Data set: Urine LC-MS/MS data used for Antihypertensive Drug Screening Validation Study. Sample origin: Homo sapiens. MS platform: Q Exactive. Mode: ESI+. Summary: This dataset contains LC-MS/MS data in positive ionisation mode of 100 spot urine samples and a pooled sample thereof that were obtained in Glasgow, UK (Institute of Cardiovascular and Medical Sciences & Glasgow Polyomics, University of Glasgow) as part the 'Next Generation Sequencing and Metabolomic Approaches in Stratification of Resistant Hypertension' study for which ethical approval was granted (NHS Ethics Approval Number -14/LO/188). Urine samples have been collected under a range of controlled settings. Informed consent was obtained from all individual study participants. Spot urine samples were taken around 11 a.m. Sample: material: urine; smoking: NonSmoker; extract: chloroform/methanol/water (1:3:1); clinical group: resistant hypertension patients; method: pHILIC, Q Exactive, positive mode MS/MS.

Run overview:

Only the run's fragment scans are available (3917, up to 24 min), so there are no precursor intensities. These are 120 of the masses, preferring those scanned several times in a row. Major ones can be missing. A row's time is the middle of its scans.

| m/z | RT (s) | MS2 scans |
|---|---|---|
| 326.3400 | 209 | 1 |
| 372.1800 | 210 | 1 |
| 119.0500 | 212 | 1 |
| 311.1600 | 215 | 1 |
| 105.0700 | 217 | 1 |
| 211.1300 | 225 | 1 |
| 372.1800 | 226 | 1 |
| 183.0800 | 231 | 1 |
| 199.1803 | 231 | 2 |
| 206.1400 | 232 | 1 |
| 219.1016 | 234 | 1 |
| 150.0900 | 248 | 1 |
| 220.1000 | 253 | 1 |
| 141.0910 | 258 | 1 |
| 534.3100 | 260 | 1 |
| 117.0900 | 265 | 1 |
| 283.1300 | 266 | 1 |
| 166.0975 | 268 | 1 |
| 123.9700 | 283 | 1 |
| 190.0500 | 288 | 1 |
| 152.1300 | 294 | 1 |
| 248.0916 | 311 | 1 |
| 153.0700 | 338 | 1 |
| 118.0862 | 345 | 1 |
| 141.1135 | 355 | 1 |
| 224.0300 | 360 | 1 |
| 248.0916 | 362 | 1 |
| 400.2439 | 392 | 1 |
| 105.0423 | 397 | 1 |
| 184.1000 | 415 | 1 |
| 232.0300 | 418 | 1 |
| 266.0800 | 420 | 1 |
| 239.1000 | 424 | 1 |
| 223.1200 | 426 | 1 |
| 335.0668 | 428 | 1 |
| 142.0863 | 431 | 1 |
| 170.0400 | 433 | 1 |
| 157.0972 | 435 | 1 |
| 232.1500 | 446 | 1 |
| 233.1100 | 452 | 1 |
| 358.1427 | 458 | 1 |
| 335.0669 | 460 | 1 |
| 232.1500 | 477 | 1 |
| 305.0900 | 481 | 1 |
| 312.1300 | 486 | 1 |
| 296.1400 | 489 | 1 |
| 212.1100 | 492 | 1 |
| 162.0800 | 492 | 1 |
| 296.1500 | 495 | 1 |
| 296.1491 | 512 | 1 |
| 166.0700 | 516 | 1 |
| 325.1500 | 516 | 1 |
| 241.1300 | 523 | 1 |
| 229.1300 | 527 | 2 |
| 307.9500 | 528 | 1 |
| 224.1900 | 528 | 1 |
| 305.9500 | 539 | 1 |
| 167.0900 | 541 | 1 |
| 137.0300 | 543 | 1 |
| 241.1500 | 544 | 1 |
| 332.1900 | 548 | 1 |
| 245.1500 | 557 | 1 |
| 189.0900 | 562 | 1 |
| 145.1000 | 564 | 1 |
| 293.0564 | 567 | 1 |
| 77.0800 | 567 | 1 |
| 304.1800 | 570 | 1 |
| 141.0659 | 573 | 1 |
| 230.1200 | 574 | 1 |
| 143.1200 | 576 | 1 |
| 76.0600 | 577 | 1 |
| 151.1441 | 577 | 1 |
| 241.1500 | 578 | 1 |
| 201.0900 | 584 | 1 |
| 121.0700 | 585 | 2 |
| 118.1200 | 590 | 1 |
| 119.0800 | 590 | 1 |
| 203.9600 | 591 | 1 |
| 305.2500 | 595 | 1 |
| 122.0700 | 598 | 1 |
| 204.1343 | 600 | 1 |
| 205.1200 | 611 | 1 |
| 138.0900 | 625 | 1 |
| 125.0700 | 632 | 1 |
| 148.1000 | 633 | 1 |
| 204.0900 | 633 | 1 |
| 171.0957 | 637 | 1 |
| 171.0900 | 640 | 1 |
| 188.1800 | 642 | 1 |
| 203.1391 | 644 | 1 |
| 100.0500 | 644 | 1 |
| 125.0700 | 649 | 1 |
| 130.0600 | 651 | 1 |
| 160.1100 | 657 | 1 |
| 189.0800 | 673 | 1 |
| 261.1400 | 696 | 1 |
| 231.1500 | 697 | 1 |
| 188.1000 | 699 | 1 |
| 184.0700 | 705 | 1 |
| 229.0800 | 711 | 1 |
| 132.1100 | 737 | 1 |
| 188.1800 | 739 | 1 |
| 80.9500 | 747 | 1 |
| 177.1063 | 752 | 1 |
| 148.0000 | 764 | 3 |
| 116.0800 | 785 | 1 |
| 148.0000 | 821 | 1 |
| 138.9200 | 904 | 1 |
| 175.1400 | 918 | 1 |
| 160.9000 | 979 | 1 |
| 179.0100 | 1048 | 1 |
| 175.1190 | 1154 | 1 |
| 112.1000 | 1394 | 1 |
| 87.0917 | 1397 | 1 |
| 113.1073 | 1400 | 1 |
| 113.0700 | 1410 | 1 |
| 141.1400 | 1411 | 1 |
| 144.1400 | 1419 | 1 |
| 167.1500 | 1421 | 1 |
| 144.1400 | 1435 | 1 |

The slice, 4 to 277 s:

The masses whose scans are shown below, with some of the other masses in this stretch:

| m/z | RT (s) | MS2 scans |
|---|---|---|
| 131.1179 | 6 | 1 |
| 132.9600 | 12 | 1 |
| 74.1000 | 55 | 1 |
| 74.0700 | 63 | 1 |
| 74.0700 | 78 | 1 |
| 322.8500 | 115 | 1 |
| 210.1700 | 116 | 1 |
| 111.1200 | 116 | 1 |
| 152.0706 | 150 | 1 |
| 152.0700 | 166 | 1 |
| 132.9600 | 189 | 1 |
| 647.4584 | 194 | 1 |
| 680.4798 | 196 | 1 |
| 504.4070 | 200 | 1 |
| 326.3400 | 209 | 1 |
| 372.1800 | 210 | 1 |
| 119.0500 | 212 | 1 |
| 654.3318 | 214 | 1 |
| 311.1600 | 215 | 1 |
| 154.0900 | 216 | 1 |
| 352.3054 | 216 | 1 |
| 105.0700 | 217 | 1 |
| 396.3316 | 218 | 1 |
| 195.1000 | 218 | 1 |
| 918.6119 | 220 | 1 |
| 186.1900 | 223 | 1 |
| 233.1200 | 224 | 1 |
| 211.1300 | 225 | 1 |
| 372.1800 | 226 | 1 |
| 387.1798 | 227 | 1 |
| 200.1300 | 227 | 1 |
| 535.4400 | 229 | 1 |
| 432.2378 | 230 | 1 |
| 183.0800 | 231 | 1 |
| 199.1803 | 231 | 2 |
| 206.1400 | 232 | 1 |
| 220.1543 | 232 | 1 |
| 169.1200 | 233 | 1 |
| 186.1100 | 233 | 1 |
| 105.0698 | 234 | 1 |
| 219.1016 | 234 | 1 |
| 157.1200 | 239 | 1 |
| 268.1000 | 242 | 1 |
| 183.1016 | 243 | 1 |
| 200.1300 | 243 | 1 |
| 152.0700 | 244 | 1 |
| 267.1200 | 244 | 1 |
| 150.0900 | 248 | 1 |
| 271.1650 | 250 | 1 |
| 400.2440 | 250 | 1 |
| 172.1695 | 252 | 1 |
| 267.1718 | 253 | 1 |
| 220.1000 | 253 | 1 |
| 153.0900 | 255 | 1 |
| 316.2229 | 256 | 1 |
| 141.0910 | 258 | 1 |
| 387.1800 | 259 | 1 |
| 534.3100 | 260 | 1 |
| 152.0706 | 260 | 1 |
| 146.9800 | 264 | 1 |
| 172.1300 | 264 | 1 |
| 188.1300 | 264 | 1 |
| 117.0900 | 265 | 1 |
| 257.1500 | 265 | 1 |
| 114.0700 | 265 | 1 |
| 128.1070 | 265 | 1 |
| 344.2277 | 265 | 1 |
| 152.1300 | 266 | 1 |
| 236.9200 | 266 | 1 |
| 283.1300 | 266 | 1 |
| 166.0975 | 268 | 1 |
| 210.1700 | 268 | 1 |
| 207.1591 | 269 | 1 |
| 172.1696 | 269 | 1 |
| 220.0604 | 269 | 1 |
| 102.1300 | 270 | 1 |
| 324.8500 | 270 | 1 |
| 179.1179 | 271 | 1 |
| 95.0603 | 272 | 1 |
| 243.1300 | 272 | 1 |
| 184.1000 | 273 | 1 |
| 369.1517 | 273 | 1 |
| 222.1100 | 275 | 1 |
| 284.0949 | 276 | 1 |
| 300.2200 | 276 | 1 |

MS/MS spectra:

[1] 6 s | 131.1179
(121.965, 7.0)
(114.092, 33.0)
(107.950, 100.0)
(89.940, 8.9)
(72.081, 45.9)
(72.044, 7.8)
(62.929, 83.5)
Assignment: Fragments with one fitting formula: 72.081 C4H10N+, 72.044 C3H6NO+.

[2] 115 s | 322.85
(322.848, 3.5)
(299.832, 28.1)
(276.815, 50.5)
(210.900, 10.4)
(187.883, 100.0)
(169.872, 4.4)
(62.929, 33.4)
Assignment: Likely inorganic or metal-containing ion.

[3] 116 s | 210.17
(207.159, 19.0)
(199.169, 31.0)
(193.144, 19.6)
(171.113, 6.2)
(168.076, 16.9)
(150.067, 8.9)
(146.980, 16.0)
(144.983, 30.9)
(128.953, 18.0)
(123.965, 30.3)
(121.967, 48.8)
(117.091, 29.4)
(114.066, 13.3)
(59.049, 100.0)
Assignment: No confident match or formula.

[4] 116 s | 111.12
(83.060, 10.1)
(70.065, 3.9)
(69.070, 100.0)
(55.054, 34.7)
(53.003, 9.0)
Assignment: Unknown.

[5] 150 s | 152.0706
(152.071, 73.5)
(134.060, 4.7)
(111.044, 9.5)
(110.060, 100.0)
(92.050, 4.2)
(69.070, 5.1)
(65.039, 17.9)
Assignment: C8H9NO2, seen as [M+H]+. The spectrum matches Acetaminophen, CC(=O)Nc1ccc(O)cc1 (MSI level 2). The isomer 3-Acetamidophenol (CC(=O)Nc1cccc(O)c1) fits about as well. Class: Benzenoids > Phenols.
Assigned peaks: 65.039 = C5H5+; 92.050 = C6H6N+; 110.060 = C6H8NO+; 111.044 = C6H7O2+; 134.060 = C8H8NO+; 152.071 = C8H10NO2+ (precursor)

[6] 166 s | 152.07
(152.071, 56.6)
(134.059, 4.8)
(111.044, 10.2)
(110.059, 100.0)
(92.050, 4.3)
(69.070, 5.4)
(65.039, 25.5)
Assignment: C8H9NO2, seen as [M+H]+. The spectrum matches Acetaminophen, c1cc(NC(C)=O)ccc1O (MSI level 2). The isomer 3-Acetamidophenol (CC(=O)Nc1cccc(O)c1) fits about as well.
Assigned peaks: 65.039 = C5H5+; 92.050 = C6H6N+; 110.059 = C6H8NO+; 111.044 = C6H7O2+; 134.059 = C8H8NO+; 152.071 = C8H10NO2+ (precursor)

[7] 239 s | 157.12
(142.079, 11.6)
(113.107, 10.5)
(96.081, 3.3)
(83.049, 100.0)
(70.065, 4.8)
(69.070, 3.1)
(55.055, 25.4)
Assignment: Fragments with one fitting formula: 113.107 C6H13N2+, 83.049 C5H7O+.

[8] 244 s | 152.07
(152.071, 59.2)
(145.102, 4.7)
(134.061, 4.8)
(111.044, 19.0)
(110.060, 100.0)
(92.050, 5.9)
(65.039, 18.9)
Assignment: [M+H]+, C8H9NO2, CC(=O)Nc1ccc(O)cc1, Acetaminophen [level 2] Could also be 3-Acetamidophenol (CC(=O)Nc1cccc(O)c1). (Phenols).
Assigned peaks: 65.039 = C5H5+; 92.050 = C6H6N+; 110.060 = C6H8NO+; 111.044 = C6H7O2+; 134.061 = C8H8NO+; 152.071 = C8H10NO2+ (precursor)

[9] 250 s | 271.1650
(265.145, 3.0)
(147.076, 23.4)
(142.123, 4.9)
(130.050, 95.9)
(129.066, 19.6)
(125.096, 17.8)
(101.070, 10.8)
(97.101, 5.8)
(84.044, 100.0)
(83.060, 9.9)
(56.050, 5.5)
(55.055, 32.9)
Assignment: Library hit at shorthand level: FA 8:1 amide of glutamine | C13H22N2O4 | [M+H]+.
Assigned peaks: 55.055 = C4H7+; 56.050 = C3H6N+; 83.060 = C4H7N2+; 84.044 = C4H6NO+; 97.101 = C7H13+; 101.070 = C4H9N2O+; 125.096 = C8H13O+; 129.066 = C5H9N2O2+; 130.050 = C5H8NO3+; 142.123 = C8H16NO+; 147.076 = C5H11N2O3+

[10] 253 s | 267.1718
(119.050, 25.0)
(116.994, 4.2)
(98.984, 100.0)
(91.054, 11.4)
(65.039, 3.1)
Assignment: Formula C12H27O4P, ion [M+H]+. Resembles Tributyl phosphate (CCCCOP(=O)(OCCCC)OCCCC) but not peak for peak; possibly an isomer. Compound class: Organic acids and derivatives / Organic phosphoric acids and derivatives.
Assigned peaks: 98.984 = H4O4P+

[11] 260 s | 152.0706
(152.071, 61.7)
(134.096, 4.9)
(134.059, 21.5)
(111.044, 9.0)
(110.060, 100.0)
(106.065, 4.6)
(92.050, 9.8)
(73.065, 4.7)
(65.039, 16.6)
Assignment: Acetaminophen, C8H9NO2, [M+H]+, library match (level 2). SMILES Oc1ccc(NC(C)=O)cc1 Alternative with the same formula: 2-Acetamidophenol (CC(=O)Nc1ccccc1O). Compound class: Benzenoids > Phenols.
Assigned peaks: 65.039 = C5H5+; 92.050 = C6H6N+; 110.060 = C6H8NO+; 111.044 = C6H7O2+; 134.059 = C8H8NO+; 152.071 = C8H10NO2+ (precursor)

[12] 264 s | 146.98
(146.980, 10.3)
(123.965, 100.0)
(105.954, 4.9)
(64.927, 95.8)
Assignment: Likely inorganic or metal-containing ion.

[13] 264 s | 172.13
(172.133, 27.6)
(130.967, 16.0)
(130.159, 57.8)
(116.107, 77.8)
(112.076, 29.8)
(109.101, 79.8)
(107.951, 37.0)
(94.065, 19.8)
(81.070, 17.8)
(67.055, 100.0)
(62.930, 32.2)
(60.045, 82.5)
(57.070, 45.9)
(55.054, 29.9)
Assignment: Fragments with one fitting formula: 112.076 C6H10NO+.

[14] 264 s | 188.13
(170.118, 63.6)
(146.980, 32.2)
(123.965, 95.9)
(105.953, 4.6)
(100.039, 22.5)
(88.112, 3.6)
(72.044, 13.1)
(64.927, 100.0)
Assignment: Fragments with one fitting formula: 170.118 C9H16NO2+, 100.039 C4H6NO2+, 72.044 C3H6NO+.

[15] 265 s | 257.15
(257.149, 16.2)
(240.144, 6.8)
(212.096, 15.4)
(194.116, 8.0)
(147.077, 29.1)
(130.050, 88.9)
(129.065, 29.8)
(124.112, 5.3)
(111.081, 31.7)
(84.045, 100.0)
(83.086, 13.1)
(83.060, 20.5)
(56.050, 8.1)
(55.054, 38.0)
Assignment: Fragments with one fitting formula: 147.077 C5H11N2O3+, 130.050 C5H8NO3+, 129.065 C5H9N2O2+, 124.112 C8H14N+, 111.081 C7H11O+, 84.045 C4H6NO+, 83.086 C6H11+, 83.060 C4H7N2+, 56.050 C3H6N+, 55.054 C4H7+. Often a marker: 84.045 (glutamate or glutamine fragment); isomers are possible.

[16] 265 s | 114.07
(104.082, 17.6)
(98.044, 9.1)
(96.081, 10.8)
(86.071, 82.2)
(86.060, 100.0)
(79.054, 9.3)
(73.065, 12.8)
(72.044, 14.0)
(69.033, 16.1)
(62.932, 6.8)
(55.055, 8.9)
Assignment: No annotation.

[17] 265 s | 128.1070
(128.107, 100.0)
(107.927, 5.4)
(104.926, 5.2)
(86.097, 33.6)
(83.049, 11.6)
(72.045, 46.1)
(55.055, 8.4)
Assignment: Fragments with one fitting formula: 86.097 C5H12N+, 83.049 C5H7O+, 72.045 C3H6NO+, 55.055 C4H7+. Often a marker: 86.097 (leucine or isoleucine immonium); isomers are possible.

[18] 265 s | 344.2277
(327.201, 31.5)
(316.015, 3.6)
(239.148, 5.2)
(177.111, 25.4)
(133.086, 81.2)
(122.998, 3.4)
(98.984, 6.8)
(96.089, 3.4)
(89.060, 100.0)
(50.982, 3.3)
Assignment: Fragments with one fitting formula: 133.086 C6H13O3+, 89.060 C4H9O2+. Often a marker: 133.086 (polyethylene glycol unit), 89.060 (polyethylene glycol unit); isomers are possible.

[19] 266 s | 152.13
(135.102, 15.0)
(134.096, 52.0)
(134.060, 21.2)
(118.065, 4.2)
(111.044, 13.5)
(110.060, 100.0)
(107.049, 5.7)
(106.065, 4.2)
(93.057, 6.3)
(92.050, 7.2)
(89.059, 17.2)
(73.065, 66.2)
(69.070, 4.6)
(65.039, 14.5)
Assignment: Unassigned.

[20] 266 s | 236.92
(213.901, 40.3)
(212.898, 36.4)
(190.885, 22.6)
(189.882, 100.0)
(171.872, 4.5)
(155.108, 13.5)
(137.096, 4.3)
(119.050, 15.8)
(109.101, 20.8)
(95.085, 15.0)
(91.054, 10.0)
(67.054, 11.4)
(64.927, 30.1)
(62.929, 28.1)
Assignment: Likely inorganic or metal-containing ion.

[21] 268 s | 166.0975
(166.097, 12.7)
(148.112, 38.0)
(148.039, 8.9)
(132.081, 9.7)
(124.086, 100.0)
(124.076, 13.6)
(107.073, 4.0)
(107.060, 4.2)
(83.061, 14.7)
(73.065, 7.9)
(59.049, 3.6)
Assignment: Fragments with one fitting formula: 124.086 C6H10N3+, 124.076 C7H10NO+, 83.061 C4H7N2+, 73.065 C4H9O+.

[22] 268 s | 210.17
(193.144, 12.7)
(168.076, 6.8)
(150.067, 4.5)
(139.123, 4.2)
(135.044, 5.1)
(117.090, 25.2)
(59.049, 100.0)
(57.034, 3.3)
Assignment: Unassigned.

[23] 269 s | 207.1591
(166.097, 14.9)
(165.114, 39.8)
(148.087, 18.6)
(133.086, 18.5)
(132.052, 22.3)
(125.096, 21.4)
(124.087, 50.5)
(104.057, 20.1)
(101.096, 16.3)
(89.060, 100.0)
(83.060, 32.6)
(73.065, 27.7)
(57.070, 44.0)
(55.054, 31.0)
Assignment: Fragments with one fitting formula: 165.114 C8H13N4+, 148.087 C8H10N3+, 133.086 C6H13O3+, 124.087 C6H10N3+, 101.096 C6H13O+, 89.060 C4H9O2+, 83.060 C4H7N2+, 73.065 C4H9O+, 57.070 C4H9+. Often a marker: 133.086 (polyethylene glycol unit), 89.060 (polyethylene glycol unit); isomers are possible.

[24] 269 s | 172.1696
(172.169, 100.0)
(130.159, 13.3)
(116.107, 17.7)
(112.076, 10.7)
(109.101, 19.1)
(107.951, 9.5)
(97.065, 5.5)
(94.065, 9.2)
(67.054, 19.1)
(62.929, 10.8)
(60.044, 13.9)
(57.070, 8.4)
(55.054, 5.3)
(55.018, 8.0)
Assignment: Fragments with one fitting formula: 130.159 C8H20N+, 116.107 C6H14NO+, 60.044 C2H6NO+, 57.070 C4H9+, 55.054 C4H7+.

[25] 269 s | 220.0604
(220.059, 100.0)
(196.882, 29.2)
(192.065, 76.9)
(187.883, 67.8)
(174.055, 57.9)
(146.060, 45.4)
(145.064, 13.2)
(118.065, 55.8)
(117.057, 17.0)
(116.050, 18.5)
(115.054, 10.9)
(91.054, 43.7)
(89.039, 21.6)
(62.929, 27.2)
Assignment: Fragments with one fitting formula: 118.065 C8H8N+, 116.050 C8H6N+, 115.054 C9H7+, 91.054 C7H7+, 89.039 C7H5+. Often a marker: 91.054 (benzyl or tropylium); isomers are possible.

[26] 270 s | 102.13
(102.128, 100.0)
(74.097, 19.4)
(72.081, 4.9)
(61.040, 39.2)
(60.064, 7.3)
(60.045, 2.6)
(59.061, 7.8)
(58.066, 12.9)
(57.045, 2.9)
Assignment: Fragments with one fitting formula: 58.066 C3H8N+.

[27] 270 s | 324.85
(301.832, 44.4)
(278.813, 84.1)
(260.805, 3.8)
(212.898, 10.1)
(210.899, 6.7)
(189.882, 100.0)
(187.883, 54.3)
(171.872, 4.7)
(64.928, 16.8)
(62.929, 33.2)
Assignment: Likely inorganic or metal-containing ion.

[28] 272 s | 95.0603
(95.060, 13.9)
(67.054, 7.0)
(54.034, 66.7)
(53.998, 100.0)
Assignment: Fragments with one fitting formula: 67.054 C5H7+, 54.034 C3H4N+.

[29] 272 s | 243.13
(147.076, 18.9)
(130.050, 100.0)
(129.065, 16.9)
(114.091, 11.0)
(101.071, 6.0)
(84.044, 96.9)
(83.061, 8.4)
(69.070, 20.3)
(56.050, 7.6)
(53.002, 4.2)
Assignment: Fragments with one fitting formula: 147.076 C5H11N2O3+, 101.071 C4H9N2O+, 69.070 C5H9+, 56.050 C3H6N+.

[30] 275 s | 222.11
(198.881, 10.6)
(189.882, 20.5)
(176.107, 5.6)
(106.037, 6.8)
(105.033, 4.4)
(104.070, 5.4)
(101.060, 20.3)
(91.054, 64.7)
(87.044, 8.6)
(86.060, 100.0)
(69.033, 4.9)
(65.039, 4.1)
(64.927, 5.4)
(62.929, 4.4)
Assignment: Fragments with one fitting formula: 104.070 C4H10NO2+, 101.060 C5H9O2+, 87.044 C4H7O2+, 86.060 C4H8NO+.

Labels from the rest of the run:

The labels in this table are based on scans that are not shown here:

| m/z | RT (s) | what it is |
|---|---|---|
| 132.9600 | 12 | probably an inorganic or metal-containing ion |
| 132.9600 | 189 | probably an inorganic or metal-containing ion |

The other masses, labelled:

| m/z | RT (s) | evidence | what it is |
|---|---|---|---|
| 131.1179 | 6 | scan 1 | unassigned |
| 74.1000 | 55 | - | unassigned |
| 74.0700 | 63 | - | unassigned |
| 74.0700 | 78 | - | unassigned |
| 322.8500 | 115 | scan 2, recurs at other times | probably an inorganic or metal-containing ion (perhaps background, or a peak's tail) |
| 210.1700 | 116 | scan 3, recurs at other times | unassigned (perhaps background, or a peak's tail) |
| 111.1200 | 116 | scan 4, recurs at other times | unassigned (perhaps background, or a peak's tail) |
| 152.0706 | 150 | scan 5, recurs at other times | putatively Acetaminophen or an isomer, C8H9NO2 [M+H]+ (perhaps background, or a peak's tail) |
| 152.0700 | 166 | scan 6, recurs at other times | putatively Acetaminophen or an isomer, C8H9NO2 [M+H]+ (perhaps background, or a peak's tail) |
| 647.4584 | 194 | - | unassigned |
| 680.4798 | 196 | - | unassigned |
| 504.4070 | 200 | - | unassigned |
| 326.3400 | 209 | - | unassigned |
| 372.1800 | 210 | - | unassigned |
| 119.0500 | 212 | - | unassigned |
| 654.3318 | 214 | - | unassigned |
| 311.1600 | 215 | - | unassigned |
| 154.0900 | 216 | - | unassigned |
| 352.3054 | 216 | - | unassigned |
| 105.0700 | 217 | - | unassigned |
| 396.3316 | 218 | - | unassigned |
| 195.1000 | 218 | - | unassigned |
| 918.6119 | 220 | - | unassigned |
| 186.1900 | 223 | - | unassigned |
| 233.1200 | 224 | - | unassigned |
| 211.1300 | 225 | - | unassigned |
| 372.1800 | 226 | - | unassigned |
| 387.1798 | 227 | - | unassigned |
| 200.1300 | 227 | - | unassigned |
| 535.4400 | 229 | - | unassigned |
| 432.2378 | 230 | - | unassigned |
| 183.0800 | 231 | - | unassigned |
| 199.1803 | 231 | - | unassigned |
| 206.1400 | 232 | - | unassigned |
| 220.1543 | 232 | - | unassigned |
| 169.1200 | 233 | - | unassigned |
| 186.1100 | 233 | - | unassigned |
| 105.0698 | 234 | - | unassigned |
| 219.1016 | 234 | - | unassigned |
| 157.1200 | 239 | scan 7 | unassigned |
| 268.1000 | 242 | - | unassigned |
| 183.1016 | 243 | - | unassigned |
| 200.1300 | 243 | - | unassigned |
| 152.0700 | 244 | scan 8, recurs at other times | putatively Acetaminophen or an isomer, C8H9NO2 [M+H]+ (perhaps background, or a peak's tail) |
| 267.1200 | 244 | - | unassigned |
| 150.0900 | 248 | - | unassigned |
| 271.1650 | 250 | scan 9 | putatively FA 8:1 amide of glutamine, C13H22N2O4 [M+H]+ |
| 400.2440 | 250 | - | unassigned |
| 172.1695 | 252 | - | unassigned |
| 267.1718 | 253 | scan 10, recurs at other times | tentatively Tributyl phosphate or an isomer, C12H27O4P [M+H]+, usually a lab contaminant (perhaps background, or a peak's tail) |
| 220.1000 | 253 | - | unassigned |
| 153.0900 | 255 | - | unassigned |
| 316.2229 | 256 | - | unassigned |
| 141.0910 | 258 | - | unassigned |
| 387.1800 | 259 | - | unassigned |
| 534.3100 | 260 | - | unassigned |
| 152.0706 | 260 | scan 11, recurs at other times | putatively Acetaminophen or an isomer, C8H9NO2 [M+H]+ (perhaps background, or a peak's tail) |
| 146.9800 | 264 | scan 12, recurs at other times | probably an inorganic or metal-containing ion (perhaps background, or a peak's tail) |
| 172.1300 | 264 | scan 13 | unassigned |
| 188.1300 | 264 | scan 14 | unassigned |
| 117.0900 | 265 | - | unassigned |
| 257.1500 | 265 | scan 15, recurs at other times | unassigned (perhaps background, or a peak's tail) |
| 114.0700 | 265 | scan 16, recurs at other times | unassigned (perhaps background, or a peak's tail) |
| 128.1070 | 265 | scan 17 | unassigned |
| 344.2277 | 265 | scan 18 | unassigned |
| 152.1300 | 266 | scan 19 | unassigned |
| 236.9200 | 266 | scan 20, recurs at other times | probably an inorganic or metal-containing ion (perhaps background, or a peak's tail) |
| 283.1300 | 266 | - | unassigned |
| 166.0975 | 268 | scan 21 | unassigned |
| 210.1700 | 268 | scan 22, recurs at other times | unassigned (perhaps background, or a peak's tail) |
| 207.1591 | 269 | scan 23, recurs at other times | unassigned (perhaps background, or a peak's tail) |
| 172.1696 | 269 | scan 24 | unassigned |
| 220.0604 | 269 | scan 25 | unassigned |
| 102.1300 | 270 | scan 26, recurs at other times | unassigned (perhaps background, or a peak's tail) |
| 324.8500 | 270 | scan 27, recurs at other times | probably an inorganic or metal-containing ion (perhaps background, or a peak's tail) |
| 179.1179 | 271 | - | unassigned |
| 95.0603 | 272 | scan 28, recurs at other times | unassigned (perhaps background, or a peak's tail) |
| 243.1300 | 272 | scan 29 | unassigned |
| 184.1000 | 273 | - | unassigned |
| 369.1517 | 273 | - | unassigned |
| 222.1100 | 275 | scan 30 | unassigned |
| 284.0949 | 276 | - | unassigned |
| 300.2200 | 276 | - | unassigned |